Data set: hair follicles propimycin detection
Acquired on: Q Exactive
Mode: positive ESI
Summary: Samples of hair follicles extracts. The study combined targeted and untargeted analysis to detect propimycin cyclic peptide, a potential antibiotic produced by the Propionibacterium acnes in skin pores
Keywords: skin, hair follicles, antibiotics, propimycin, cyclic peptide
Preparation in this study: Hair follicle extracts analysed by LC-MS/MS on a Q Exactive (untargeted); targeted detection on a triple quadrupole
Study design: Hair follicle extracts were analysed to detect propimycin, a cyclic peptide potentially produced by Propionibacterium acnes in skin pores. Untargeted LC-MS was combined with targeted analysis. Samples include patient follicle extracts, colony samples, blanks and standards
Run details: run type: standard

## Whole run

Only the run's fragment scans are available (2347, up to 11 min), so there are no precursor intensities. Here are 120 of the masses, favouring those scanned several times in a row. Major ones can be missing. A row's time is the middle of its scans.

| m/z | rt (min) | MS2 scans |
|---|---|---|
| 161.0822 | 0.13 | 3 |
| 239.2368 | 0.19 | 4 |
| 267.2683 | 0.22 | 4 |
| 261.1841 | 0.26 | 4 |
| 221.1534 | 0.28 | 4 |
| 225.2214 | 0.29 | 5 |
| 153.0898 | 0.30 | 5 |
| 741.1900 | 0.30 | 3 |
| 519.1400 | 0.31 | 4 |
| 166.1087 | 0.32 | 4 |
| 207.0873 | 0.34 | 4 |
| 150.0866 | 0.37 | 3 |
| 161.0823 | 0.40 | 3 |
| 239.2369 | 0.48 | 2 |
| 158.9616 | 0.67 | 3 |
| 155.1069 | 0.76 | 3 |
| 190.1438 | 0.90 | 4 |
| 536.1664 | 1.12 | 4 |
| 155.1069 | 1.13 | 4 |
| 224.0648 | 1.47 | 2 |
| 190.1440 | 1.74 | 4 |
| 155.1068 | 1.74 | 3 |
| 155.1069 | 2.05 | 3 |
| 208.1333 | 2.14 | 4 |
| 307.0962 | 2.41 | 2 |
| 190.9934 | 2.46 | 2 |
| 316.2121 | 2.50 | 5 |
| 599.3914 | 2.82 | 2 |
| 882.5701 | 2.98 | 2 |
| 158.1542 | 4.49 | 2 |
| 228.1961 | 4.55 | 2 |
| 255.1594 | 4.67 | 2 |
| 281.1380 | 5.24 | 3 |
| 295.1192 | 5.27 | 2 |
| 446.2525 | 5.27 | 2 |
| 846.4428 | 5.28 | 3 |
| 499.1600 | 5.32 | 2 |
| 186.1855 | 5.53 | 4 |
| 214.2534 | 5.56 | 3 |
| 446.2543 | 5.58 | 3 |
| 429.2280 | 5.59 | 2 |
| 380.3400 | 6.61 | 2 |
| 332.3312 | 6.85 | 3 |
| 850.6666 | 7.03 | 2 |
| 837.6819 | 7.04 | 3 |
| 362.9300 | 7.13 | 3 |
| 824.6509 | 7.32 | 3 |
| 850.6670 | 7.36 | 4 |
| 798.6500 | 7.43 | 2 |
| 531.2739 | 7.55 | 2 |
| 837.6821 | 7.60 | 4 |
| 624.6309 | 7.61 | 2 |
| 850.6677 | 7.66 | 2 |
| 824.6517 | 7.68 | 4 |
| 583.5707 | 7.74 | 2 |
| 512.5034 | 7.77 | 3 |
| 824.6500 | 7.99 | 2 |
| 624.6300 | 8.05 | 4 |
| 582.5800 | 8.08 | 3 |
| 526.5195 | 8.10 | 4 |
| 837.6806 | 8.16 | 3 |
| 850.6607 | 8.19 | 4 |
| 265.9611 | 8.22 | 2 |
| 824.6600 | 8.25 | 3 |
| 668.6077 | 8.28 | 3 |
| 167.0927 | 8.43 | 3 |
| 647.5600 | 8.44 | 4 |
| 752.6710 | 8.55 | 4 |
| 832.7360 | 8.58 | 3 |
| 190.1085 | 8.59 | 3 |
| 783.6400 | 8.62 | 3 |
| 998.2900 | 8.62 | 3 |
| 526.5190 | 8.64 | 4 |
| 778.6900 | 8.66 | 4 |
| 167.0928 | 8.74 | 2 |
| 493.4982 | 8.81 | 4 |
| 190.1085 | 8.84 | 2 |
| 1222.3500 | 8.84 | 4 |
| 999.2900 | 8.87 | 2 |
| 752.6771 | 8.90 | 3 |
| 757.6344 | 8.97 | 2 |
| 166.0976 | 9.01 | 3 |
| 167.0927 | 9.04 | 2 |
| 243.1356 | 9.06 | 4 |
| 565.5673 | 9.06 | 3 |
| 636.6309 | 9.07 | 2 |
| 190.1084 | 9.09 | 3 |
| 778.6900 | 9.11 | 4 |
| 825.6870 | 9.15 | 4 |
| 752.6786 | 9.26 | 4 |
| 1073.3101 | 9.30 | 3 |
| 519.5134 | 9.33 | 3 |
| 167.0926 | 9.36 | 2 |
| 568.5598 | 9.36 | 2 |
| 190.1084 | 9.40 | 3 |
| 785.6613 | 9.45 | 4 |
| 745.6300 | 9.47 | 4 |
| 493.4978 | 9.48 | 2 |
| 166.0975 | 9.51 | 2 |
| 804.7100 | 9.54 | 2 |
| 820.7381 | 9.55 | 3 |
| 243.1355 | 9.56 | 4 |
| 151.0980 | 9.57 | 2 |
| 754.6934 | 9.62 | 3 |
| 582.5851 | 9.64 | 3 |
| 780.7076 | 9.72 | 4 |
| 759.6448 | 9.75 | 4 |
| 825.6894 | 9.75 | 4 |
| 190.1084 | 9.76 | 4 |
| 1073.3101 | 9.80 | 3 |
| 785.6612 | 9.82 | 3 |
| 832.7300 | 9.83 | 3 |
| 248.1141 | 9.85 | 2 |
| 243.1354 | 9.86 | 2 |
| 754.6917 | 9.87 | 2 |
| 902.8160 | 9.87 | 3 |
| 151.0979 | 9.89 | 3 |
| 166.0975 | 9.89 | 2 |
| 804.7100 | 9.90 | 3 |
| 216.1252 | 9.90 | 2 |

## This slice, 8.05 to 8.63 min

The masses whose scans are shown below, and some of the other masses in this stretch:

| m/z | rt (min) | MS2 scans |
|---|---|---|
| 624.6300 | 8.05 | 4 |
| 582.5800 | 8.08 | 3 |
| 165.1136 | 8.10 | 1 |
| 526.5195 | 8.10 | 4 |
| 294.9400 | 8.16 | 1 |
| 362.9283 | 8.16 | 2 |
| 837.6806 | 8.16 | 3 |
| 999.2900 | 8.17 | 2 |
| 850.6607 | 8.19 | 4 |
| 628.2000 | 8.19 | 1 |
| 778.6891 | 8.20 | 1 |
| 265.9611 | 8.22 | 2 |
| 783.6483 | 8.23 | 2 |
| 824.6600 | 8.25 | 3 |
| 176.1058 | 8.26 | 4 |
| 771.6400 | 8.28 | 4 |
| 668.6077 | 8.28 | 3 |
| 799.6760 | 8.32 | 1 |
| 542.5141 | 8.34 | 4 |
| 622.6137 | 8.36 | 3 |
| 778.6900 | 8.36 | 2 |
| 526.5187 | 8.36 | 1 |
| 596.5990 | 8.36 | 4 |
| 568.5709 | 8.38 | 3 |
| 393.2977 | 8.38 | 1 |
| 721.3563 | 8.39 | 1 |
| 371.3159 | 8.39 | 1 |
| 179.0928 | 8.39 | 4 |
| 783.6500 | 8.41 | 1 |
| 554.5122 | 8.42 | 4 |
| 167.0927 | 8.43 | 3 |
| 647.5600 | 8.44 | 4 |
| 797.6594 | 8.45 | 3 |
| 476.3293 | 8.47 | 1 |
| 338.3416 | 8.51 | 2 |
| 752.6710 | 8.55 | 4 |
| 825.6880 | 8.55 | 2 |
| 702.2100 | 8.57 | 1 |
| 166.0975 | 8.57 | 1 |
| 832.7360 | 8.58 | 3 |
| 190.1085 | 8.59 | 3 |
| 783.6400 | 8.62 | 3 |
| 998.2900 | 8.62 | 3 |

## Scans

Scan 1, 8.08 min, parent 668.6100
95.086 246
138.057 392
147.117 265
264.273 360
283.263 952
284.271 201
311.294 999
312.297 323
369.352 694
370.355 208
Formula candidates: C43H78N3O2+ 0.31. Fragments with one fitting formula: 147.117 C11H15+, 95.086 C7H11+.

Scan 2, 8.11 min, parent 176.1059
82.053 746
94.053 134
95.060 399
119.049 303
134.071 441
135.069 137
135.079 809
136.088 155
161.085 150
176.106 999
No annotation.

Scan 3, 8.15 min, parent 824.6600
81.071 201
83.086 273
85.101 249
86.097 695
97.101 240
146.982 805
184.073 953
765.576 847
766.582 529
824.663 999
Fragments with one fitting formula: 97.101 C7H13+, 86.097 C5H12N+, 85.101 C6H13+, 83.086 C6H11+, 81.071 C6H9+.

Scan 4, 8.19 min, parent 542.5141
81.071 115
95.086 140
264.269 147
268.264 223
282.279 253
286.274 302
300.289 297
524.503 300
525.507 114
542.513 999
C33H68NO4+; most likely C33H67NO4 as [M+H]+. No structure assigned.
Fragment ions: 81.071 = C6H9+; 95.086 = C7H11+; 264.269 = C18H34N+; 268.264 = C17H34NO+; 282.279 = C18H36NO+; 286.274 = C17H36NO2+; 300.289 = C18H38NO2+; 524.503 = C33H66NO3+ (H2O lost); 542.513 = precursor

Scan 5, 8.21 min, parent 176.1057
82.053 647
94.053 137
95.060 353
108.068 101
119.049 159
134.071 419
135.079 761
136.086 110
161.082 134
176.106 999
Unassigned.

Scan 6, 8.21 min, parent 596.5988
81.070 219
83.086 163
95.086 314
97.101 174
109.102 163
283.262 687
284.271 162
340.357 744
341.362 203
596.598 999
Ion formula probably C38H78NO3+.
Fragment ions: 81.070 = C6H9+; 83.086 = C6H11+; 95.086 = C7H11+; 97.101 = C7H13+; 109.102 = C8H13+; 283.262 = C18H35O2+; 340.357 = C22H46NO+; 596.598 = precursor

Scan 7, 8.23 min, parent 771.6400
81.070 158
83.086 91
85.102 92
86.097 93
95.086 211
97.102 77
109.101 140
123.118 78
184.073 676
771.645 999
[M+H]+ of SM 39:2;O2, C44H87N2O6P (rule-based lipid annotation).
Fragment ions: 81.070 = C6H9+; 83.086 = C6H11+; 85.102 = C6H13+; 86.097 = C5H12N+; 95.086 = C7H11+; 97.102 = C7H13+; 109.101 = C8H13+; 123.118 = C9H15+; 184.073 = C5H15NO4P+; 771.645 = precursor

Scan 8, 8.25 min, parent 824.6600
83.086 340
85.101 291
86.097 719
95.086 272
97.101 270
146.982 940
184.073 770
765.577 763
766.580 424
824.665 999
Fragments with one fitting formula: 97.101 C7H13+, 95.086 C7H11+, 86.097 C5H12N+, 85.101 C6H13+, 83.086 C6H11+.

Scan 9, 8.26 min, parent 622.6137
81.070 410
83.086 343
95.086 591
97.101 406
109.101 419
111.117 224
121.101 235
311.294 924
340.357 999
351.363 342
Ion formula probably C40H80NO3+.
Fragment ions: 81.070 = C6H9+; 83.086 = C6H11+; 95.086 = C7H11+; 97.101 = C7H13+; 109.101 = C8H13+; 111.117 = C8H15+; 121.101 = C9H13+; 311.294 = C20H39O2+; 340.357 = C22H46NO+; 351.363 = C24H47O+

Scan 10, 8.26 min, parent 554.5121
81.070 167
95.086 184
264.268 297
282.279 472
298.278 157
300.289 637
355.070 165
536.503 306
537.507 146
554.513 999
Ion formula probably C34H68NO4+.
Fragment ions: 81.070 = C6H9+; 95.086 = C7H11+; 264.268 = C18H34N+; 282.279 = C18H36NO+; 300.289 = C18H38NO2+; 536.503 = C34H66NO3+ (H2O lost); 554.513 = precursor

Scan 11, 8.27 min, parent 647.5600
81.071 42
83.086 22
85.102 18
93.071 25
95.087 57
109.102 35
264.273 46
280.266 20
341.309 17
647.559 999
Ion formula probably C39H76NaO5+.
Fragment ions: 81.071 = C6H9+; 83.086 = C6H11+; 85.102 = C6H13+; 93.071 = C7H9+; 95.087 = C7H11+; 109.102 = C8H13+; 647.559 = precursor

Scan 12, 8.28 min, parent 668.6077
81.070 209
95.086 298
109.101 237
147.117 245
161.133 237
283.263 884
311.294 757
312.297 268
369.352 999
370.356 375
Formula candidates: C43H78N3O2+ 0.34. Fragments with one fitting formula: 161.133 C12H17+, 147.117 C11H15+, 109.101 C8H13+, 95.086 C7H11+, 81.070 C6H9+.

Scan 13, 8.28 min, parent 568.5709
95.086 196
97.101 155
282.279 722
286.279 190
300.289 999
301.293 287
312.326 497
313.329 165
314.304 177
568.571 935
Likely the lipid Cer 36:0;O2 (C36H73NO3, [M+H]+).
Fragment ions: 95.086 = C7H11+; 97.101 = C7H13+; 282.279 = C18H36NO+; 300.289 = C18H38NO2+; 312.326 = C20H42NO+; 314.304 = C19H40NO2+; 568.571 = precursor

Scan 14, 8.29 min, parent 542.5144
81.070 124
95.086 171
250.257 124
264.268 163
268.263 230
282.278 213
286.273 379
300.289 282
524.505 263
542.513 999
C33H68NO4+; most likely C33H67NO4 as [M+H]+. No structure assigned. Class: Sphingolipids.
Fragment ions: 81.070 = C6H9+; 95.086 = C7H11+; 264.268 = C18H34N+; 268.263 = C17H34NO+; 282.278 = C18H36NO+; 286.273 = C17H36NO2+; 300.289 = C18H38NO2+; 524.505 = C33H66NO3+ (H2O lost); 542.513 = precursor

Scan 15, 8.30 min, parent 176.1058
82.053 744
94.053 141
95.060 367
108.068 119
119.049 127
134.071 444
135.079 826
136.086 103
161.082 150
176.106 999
Unknown.

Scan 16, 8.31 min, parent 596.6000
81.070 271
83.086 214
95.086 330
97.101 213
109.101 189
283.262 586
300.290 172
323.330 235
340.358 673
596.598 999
Formula candidates: C38H78NO3+ 0.88. Top candidate: [M+H]+ of C38H77NO3. If C38H78NO3+: assigned ions: 340.358 C22H46NO+, 323.330 C22H43O+, 300.290 C18H38NO2+, 283.262 C18H35O2+, 109.101 C8H13+, 97.101 C7H13+, 95.086 C7H11+, 83.086 C6H11+, 81.070 C6H9+.

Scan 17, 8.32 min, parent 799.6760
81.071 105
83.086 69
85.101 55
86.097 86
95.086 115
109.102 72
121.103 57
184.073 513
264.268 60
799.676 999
Fragments with one fitting formula: 121.103 C9H13+, 109.102 C8H13+, 95.086 C7H11+, 86.097 C5H12N+, 85.101 C6H13+, 83.086 C6H11+, 81.071 C6H9+.

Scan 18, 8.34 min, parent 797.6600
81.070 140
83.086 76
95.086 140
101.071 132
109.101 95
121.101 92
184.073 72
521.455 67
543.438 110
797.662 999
Fragments with one fitting formula: 121.101 C9H13+, 109.101 C8H13+, 101.071 C4H9N2O+, 95.086 C7H11+, 83.086 C6H11+, 81.070 C6H9+.

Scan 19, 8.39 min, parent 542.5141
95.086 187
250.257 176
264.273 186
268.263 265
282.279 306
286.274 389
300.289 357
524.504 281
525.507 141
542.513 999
Likely the lipid Cer 33:0;O3 (C33H67NO4, [M+H]+).
Fragment ions: 95.086 = C7H11+; 268.263 = C17H34NO+; 282.279 = C18H36NO+; 286.274 = C17H36NO2+; 300.289 = C18H38NO2+; 524.504 = C33H66NO3+ (H2O lost); 542.513 = precursor

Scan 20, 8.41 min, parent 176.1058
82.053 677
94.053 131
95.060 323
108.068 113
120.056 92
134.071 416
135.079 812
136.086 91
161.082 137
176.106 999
No confident match or formula.

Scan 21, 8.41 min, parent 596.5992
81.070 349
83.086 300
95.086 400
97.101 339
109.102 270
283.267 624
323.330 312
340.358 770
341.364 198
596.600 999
Ion formula probably C38H78NO3+.
Fragment ions: 81.070 = C6H9+; 83.086 = C6H11+; 95.086 = C7H11+; 97.101 = C7H13+; 109.102 = C8H13+; 323.330 = C22H43O+; 340.358 = C22H46NO+; 596.600 = precursor

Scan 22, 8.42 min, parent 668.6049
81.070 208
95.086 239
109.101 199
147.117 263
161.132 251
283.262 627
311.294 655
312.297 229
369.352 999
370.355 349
Fragments with one fitting formula: 161.132 C12H17+, 147.117 C11H15+, 109.101 C8H13+, 95.086 C7H11+, 81.070 C6H9+.

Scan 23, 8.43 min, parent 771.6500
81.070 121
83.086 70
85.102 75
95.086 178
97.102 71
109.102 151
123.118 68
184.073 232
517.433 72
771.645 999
Fragments with one fitting formula: 109.102 C8H13+, 97.102 C7H13+, 95.086 C7H11+, 85.102 C6H13+, 83.086 C6H11+, 81.070 C6H9+.

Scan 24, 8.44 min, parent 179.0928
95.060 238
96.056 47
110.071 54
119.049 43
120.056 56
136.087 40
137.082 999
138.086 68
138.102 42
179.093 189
C8H11N4O+; most likely C8H10N4O as [M+H]+. No structure assigned.
Fragment ions: 95.060 = C5H7N2+ (C3H4N2O lost); 96.056 = C4H6N3+ (C4H5NO lost); 110.071 = C5H8N3+ (C3H3NO lost); 120.056 = C6H6N3+ (C2H5NO lost); 137.082 = C6H9N4+ (C2H2O lost); 179.093 = precursor

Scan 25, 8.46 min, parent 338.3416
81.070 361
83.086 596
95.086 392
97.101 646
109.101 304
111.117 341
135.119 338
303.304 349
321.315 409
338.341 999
C22H44NO+; most likely C22H43NO as [M+H]+. No structure assigned. Class: Fatty Acyls.
Fragment ions: 81.070 = C6H9+; 83.086 = C6H11+; 95.086 = C7H11+; 97.101 = C7H13+; 109.101 = C8H13+; 111.117 = C8H15+; 303.304 = C22H39+ (H2O + NH3 lost); 321.315 = C22H41O+ (NH3 lost); 338.341 = precursor

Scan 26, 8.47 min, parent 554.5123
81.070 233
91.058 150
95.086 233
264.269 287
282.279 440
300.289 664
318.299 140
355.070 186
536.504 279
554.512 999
A weak lead: Cer 34:1;O3, C34H67NO4, [M+H]+.
Fragment ions: 81.070 = C6H9+; 95.086 = C7H11+; 264.269 = C18H34N+; 282.279 = C18H36NO+; 300.289 = C18H38NO2+; 318.299 = C18H40NO3+; 536.504 = C34H66NO3+ (H2O lost); 554.512 = precursor

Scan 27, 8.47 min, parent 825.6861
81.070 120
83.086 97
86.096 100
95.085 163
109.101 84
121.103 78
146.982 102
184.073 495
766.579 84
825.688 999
Fragments with one fitting formula: 121.103 C9H13+, 109.101 C8H13+, 95.085 C7H11+, 86.096 C5H12N+, 83.086 C6H11+, 81.070 C6H9+.

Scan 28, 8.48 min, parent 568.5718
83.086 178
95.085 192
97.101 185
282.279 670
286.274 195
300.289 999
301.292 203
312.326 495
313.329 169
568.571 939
A weak lead: Cer 36:0;O2, C36H73NO3, [M+H]+. A better scan would help confirm this.
Fragment ions: 83.086 = C6H11+; 95.085 = C7H11+; 97.101 = C7H13+; 282.279 = C18H36NO+; 286.274 = C17H36NO2+; 300.289 = C18H38NO2+; 312.326 = C20H42NO+; 568.571 = precursor

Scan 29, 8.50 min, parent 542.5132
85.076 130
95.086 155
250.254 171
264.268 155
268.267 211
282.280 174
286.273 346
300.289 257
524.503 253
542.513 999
C33H68NO4+; most likely C33H67NO4 as [M+H]+. No structure assigned. Class: Sphingolipids.
Fragment ions: 95.086 = C7H11+; 250.254 = C17H32N+; 264.268 = C18H34N+; 282.280 = C18H36NO+; 286.273 = C17H36NO2+; 300.289 = C18H38NO2+; 524.503 = C33H66NO3+ (H2O lost); 542.513 = precursor

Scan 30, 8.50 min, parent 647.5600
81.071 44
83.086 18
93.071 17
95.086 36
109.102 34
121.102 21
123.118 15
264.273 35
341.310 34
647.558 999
Ion formula probably C39H76NaO5+. Class: Glycerolipids.
Fragment ions: 81.071 = C6H9+; 83.086 = C6H11+; 93.071 = C7H9+; 95.086 = C7H11+; 109.102 = C8H13+; 121.102 = C9H13+; 123.118 = C9H15+; 647.558 = precursor

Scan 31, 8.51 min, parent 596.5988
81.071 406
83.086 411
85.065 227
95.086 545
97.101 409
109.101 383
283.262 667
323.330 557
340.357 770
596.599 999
Ion formula probably C38H78NO3+.
Fragment ions: 81.071 = C6H9+; 83.086 = C6H11+; 85.065 = C5H9O+; 95.086 = C7H11+; 97.101 = C7H13+; 109.101 = C8H13+; 283.262 = C18H35O2+; 323.330 = C22H43O+; 340.357 = C22H46NO+; 596.599 = precursor

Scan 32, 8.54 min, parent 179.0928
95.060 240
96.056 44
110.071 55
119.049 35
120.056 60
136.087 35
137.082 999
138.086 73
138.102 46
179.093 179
C8H11N4O+; most likely C8H10N4O as [M+H]+. No structure assigned.
Fragment ions: 95.060 = C5H7N2+ (C3H4N2O lost); 96.056 = C4H6N3+ (C4H5NO lost); 110.071 = C5H8N3+ (C3H3NO lost); 120.056 = C6H6N3+ (C2H5NO lost); 137.082 = C6H9N4+ (C2H2O lost); 179.093 = precursor

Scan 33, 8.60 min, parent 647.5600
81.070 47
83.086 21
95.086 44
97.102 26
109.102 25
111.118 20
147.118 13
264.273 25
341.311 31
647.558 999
Ion formula probably C39H76NaO5+.
Fragment ions: 81.070 = C6H9+; 83.086 = C6H11+; 95.086 = C7H11+; 97.102 = C7H13+; 109.102 = C8H13+; 111.118 = C8H15+; 147.118 = C11H15+; 647.558 = precursor

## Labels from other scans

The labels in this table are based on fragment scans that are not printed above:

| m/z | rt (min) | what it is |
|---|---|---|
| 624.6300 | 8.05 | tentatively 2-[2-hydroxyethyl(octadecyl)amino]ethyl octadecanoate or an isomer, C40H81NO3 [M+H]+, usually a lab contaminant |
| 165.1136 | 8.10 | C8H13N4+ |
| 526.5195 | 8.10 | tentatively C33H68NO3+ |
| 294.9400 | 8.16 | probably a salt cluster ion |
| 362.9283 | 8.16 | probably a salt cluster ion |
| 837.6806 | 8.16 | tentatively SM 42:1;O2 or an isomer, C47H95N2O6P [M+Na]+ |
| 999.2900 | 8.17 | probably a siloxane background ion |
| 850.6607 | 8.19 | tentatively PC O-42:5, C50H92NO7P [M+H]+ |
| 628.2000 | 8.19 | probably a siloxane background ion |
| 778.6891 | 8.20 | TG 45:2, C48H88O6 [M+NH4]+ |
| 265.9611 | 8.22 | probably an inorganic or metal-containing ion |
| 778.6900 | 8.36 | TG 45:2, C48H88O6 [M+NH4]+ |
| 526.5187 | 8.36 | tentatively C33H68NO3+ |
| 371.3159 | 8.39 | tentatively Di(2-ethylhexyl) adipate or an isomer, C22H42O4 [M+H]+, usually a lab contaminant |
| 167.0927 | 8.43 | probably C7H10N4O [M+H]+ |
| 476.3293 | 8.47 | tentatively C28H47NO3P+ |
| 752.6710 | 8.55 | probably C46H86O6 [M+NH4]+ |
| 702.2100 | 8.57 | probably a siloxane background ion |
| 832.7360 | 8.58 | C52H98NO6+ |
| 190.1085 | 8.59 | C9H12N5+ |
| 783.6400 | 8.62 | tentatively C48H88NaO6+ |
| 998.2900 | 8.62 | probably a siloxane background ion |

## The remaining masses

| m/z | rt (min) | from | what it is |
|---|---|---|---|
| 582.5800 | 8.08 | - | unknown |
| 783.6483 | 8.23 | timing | probably [M+Na]+ of the molecule that gives 778.6891 (TG 45:2) |
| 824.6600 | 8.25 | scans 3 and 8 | unknown |
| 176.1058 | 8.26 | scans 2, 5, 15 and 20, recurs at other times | unknown (perhaps background, or a peak's tail) |
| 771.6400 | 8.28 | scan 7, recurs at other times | SM 39:2;O2, C44H87N2O6P [M+H]+ (perhaps background, or a peak's tail) |
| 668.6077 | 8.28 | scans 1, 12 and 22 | unknown |
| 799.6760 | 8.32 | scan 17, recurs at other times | unknown (perhaps background, or a peak's tail) |
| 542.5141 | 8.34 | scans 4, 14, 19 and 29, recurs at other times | likely Cer 33:0;O3, C33H67NO4 [M+H]+ (perhaps background, or a peak's tail) |
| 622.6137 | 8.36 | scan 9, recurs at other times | tentatively C40H80NO3+ (perhaps background, or a peak's tail) |
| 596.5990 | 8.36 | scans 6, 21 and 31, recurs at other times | tentatively C38H78NO3+ (perhaps background, or a peak's tail) |
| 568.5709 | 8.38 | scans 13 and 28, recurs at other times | likely Cer 36:0;O2, C36H73NO3 [M+H]+ (perhaps background, or a peak's tail) |
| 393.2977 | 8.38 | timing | probably [M+Na]+ of the molecule that gives 371.3159 (tentatively Di(2-ethylhexyl) adipate or an isomer), usually a lab contaminant |
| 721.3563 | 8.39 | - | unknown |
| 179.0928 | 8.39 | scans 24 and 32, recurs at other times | probably C8H10N4O [M+H]+ (perhaps background, or a peak's tail) |
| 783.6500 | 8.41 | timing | probably [M+Na]+ of the molecule that gives 778.6900 (TG 45:2) |
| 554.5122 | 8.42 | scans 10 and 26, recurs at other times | tentatively Cer 34:1;O3, C34H67NO4 [M+H]+ (perhaps background, or a peak's tail) |
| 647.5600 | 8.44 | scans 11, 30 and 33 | tentatively C39H76NaO5+ |
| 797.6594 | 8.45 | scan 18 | unknown |
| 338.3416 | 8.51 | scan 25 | probably C22H43NO [M+H]+ |
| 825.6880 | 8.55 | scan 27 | unknown |
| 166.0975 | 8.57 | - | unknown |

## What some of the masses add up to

- At 8.20 min, 2 masses probably come from one molecule, TG 45:2 (C48H88O6): 778.6891 [M+NH4]+ and 783.6483 [M+Na]+.
- At 8.36 min, 2 masses probably come from one molecule, TG 45:2 (C48H88O6): 778.6900 [M+NH4]+ and 783.6500 [M+Na]+.
- At 8.39 min, 2 masses probably come from one molecule, tentatively Di(2-ethylhexyl) adipate or an isomer (C22H42O4), usually a lab contaminant: 371.3159 [M+H]+ and 393.2977 [M+Na]+.